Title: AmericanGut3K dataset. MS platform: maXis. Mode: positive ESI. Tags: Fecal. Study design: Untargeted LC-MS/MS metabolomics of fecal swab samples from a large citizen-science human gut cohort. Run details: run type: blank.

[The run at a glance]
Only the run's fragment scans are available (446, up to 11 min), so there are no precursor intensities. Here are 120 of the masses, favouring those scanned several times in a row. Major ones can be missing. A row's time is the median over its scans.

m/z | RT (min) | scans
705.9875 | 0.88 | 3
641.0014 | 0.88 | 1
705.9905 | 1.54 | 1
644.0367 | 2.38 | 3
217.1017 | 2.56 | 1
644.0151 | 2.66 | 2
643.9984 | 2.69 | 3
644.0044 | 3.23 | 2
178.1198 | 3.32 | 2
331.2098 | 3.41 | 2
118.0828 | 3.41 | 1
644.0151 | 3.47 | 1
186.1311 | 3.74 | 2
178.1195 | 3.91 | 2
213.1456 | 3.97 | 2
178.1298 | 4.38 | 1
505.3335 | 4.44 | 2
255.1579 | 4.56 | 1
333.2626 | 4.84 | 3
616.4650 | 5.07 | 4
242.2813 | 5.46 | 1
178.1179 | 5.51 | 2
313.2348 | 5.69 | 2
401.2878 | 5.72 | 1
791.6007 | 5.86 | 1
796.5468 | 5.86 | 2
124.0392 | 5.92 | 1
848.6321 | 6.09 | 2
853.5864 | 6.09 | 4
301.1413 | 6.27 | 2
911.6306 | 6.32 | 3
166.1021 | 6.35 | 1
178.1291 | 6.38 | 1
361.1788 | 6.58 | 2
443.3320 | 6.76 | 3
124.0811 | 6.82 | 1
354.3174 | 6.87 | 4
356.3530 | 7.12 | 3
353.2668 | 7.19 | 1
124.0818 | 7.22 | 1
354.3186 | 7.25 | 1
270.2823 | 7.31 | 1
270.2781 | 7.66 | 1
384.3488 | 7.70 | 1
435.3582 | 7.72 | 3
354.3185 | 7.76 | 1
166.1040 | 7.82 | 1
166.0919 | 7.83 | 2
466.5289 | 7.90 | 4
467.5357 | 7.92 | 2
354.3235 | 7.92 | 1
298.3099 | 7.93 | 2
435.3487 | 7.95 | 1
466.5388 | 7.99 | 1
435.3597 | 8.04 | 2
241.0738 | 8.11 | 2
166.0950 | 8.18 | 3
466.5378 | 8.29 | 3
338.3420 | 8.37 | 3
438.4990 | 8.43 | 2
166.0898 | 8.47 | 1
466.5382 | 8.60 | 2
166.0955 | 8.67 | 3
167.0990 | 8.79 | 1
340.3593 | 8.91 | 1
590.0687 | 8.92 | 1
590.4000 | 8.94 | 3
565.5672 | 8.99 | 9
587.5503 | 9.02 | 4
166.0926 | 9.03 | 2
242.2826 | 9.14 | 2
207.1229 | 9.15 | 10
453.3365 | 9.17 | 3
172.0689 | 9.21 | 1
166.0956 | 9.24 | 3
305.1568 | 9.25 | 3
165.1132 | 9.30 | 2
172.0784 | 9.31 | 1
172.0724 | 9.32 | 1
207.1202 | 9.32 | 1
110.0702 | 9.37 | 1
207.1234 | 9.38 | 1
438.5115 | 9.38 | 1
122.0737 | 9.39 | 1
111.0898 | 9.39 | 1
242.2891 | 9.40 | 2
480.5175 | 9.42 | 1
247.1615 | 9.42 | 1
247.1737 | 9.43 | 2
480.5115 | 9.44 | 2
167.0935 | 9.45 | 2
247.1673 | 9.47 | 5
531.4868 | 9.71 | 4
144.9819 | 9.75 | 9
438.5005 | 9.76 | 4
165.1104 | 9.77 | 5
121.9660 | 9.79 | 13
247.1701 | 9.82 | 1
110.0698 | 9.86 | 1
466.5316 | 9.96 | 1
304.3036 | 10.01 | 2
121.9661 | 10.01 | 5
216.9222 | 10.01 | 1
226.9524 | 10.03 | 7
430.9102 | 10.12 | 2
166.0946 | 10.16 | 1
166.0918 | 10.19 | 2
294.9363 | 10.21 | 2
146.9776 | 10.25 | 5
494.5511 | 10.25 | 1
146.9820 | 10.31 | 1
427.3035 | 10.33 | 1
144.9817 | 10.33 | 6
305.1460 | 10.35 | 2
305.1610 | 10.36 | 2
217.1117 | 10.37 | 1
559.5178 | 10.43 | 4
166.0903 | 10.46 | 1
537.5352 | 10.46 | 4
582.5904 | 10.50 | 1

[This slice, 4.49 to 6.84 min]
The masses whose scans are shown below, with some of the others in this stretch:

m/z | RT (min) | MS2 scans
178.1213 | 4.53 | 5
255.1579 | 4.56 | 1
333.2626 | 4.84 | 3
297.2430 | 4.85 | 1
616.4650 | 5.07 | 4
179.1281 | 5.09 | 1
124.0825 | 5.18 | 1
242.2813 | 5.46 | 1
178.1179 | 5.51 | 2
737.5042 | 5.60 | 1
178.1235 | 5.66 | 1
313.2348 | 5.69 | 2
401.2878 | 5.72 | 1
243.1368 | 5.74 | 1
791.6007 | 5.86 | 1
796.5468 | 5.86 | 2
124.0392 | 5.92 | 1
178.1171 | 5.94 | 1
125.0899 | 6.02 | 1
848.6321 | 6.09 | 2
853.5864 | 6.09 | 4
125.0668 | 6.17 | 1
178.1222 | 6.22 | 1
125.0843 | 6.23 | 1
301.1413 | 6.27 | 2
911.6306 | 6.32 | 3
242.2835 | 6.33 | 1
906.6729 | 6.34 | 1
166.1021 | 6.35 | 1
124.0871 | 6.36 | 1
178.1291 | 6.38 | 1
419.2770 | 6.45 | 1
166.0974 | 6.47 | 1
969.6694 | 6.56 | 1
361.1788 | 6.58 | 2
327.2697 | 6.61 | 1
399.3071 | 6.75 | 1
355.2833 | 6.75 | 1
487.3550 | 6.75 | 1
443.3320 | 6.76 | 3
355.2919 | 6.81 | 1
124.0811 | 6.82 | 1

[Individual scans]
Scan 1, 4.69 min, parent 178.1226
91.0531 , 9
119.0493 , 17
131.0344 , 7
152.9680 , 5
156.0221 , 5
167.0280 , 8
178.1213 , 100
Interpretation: Fragment formulas: 119.0493 C8H7O+, 91.0531 C7H7+. Ion formula C11H16NO+; adduct and structure open.

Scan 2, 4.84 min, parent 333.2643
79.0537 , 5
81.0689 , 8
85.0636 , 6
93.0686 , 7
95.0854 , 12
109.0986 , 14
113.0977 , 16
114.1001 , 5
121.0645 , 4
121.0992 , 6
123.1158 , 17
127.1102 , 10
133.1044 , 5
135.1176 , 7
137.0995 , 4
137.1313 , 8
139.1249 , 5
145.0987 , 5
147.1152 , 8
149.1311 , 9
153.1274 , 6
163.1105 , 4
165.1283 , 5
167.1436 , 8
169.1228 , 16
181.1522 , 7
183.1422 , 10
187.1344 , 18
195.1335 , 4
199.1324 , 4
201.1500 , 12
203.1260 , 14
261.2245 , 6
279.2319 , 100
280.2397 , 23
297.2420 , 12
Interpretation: Assigned product ions: 297.2420 C18H33O3+, 279.2319 C18H31O2+, 169.1228 C10H17O2+, 167.1436 C11H19O+, 123.1158 C9H15+, 95.0854 C7H11+. Likely formula C18H36O5 ([M+H]+, ion C18H37O5+). Class: Fatty Acyls.
Candidates for C18H36O5 [M+H]+, with the chance of each:
10,11,12-trihydroxyoctadecanoic acid, CCCCCCC(O)C(O)C(O)CCCCCCCCC(=O)O, p=0.09
9,11,12-trihydroxyoctadecanoic acid, CCCCCCC(O)C(O)CC(O)CCCCCCCC(=O)O, p=0.04
9,10,12-trihydroxyoctadecanoic acid, CCCCCCC(O)CC(O)C(O)CCCCCCCC(=O)O, p=0.04
Isophloionolic acid, O=C(O)CCCCCCCC(O)C(O)CCCCCCCCO, p=0.03
none of these, p=0.80

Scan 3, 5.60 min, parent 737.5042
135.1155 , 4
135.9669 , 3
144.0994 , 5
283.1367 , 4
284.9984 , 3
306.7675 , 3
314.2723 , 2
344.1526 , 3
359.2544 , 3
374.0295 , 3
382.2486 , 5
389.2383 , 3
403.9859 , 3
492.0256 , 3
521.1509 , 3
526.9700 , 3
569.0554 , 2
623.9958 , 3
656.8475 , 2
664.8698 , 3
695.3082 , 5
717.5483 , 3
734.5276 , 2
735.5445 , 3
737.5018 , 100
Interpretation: Best ion formula, uncertain: C36H74NaO13+. This ion alone may not settle the call.

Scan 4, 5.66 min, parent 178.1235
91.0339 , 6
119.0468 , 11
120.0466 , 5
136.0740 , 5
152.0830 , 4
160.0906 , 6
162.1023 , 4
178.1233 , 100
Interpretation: Best ion formula, uncertain: C11H16NO+. This scan alone may not settle the call.

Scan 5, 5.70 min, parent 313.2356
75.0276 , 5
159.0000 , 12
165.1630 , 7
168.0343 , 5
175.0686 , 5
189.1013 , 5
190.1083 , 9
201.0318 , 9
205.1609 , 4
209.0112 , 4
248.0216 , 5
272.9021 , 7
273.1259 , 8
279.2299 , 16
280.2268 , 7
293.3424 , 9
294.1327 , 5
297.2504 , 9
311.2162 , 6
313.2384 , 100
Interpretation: Best ion formula, uncertain: C18H33O4+. This scan alone may not settle the call.

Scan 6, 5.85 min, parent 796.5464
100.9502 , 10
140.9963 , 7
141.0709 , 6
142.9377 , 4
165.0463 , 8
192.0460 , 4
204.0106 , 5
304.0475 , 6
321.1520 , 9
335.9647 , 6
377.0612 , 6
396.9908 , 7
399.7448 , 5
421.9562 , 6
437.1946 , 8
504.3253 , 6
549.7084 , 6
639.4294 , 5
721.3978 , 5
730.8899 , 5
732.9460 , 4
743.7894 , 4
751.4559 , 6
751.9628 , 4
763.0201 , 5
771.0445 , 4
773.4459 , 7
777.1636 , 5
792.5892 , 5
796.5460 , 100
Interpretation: Best ion formula, uncertain: C42H80NNaO9P+. This ion alone may not settle the call.

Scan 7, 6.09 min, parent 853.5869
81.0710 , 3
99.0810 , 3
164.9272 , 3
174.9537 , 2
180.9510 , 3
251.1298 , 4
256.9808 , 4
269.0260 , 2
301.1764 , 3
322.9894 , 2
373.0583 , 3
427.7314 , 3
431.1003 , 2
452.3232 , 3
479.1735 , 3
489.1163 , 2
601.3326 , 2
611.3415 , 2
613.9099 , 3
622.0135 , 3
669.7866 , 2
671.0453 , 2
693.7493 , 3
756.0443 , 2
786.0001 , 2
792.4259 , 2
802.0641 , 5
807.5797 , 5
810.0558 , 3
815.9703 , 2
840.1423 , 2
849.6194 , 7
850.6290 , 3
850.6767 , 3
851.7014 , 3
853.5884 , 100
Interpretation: Best ion formula, uncertain: C42H86NaO15+. This ion alone may not settle the call.

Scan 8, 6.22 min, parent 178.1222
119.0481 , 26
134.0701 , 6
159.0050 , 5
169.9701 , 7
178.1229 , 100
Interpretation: Best ion formula, uncertain: C11H16NO+.

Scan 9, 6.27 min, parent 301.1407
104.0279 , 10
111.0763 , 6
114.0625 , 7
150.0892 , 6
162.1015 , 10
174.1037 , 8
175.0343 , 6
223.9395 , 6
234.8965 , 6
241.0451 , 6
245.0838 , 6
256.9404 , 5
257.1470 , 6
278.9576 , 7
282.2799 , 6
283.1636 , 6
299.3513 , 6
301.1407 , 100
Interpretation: Best ion formula, uncertain: C16H22NaO4+.

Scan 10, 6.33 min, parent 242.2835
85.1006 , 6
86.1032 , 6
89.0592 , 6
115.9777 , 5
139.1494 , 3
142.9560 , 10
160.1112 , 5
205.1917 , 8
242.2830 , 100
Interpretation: Best ion formula, uncertain: C16H36N+.

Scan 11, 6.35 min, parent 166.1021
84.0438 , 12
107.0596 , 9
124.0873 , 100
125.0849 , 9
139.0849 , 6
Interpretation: No annotation.

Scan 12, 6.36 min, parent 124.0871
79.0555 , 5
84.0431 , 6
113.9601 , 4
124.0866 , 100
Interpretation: Best ion formula, uncertain: C6H10N3+. This scan alone may not settle the call.

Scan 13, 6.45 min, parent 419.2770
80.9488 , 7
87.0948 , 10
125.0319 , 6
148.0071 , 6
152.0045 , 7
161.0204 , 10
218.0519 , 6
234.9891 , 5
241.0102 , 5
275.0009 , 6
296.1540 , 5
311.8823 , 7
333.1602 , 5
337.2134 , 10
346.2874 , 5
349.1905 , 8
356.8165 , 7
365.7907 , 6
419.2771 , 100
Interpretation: Best ion formula, uncertain: C25H39O5+. This scan alone may not settle the call.

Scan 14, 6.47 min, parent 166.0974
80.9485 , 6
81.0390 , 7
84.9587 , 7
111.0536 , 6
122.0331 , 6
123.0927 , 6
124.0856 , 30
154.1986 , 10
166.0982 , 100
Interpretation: Best ion formula, uncertain: C8H12N3O+. This scan alone may not settle the call.

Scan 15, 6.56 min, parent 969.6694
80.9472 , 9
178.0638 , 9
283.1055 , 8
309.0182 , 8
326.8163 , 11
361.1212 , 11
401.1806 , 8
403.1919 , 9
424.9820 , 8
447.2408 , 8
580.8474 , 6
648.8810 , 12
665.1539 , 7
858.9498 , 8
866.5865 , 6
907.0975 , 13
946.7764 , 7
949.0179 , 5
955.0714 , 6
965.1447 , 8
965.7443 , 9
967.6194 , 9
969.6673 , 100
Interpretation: Ion formula C48H98NaO17+; adduct and structure open. This ion alone may not settle the call.

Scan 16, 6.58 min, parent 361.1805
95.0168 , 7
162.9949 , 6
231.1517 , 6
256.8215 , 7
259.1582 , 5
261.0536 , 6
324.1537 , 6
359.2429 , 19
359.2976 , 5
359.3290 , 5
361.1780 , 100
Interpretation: Best ion formula, uncertain: C24H25O3+. May be an in-source fragment.

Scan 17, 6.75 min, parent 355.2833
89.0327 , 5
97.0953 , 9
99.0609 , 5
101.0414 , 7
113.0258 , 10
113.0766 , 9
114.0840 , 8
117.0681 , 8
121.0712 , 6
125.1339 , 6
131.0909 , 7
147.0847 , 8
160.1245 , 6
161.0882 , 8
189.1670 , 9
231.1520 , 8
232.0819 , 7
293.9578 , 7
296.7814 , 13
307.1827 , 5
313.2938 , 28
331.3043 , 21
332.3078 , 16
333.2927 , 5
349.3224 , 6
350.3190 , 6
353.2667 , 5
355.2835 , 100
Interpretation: Ion formula C21H39O4+; adduct and structure open. This scan alone may not settle the call.

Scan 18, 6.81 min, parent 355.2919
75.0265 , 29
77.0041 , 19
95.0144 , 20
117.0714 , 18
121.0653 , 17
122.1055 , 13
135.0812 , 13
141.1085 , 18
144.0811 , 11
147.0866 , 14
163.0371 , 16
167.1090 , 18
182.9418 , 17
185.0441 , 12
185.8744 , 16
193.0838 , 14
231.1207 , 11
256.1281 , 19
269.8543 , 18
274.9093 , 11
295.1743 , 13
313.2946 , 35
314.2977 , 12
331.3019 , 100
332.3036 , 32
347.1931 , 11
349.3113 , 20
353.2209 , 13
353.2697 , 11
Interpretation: Fragments with one fitting formula: 144.0811 C10H10N+, 135.0812 C9H11O+, 121.0653 C8H9O+.

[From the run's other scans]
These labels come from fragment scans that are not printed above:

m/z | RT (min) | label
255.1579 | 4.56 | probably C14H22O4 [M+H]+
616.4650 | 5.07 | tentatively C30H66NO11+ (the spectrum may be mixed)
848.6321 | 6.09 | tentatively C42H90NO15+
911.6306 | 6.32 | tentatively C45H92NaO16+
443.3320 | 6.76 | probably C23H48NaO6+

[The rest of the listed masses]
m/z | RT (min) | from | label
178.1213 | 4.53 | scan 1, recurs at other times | C11H16NO+ (perhaps background, or a peak's tail)
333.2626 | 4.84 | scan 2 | probably C18H36O5 [M+H]+
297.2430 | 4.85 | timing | probably [M+H-2H2O]+ of the molecule that gives 333.2626 (C18H36O5)
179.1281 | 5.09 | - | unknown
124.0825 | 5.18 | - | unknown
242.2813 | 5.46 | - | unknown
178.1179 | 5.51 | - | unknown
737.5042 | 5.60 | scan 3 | tentatively C36H74NaO13+
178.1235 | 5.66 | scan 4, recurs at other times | tentatively C11H16NO+ (perhaps background, or a peak's tail)
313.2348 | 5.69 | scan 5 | tentatively C18H33O4+
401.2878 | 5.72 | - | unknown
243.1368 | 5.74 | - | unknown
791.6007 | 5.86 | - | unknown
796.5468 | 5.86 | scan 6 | tentatively C42H80NNaO9P+
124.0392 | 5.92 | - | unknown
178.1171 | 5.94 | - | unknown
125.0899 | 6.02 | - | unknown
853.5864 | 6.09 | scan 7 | tentatively C42H86NaO15+
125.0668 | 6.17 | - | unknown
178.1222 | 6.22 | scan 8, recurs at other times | tentatively C11H16NO+ (perhaps background, or a peak's tail)
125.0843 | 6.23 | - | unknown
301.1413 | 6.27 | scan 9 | tentatively C16H22NaO4+
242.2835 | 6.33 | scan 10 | tentatively C16H36N+
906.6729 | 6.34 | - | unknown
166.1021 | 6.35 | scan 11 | unknown
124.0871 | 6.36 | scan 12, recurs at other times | tentatively C6H10N3+ (perhaps background, or a peak's tail)
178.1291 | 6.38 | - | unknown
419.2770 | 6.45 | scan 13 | tentatively C25H39O5+
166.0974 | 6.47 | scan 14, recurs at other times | tentatively C8H12N3O+ (perhaps background, or a peak's tail)
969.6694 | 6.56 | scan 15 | probably C48H98NaO17+
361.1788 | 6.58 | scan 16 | tentatively C24H25O3+
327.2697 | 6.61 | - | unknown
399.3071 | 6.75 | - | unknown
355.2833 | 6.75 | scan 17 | probably C21H39O4+
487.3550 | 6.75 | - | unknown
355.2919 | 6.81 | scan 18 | unknown
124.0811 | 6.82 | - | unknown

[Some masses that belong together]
- At 4.84 min, 2 masses probably come from one molecule, C18H36O5: 333.2626 [M+H]+ and 297.2430 [M+H-2H2O]+.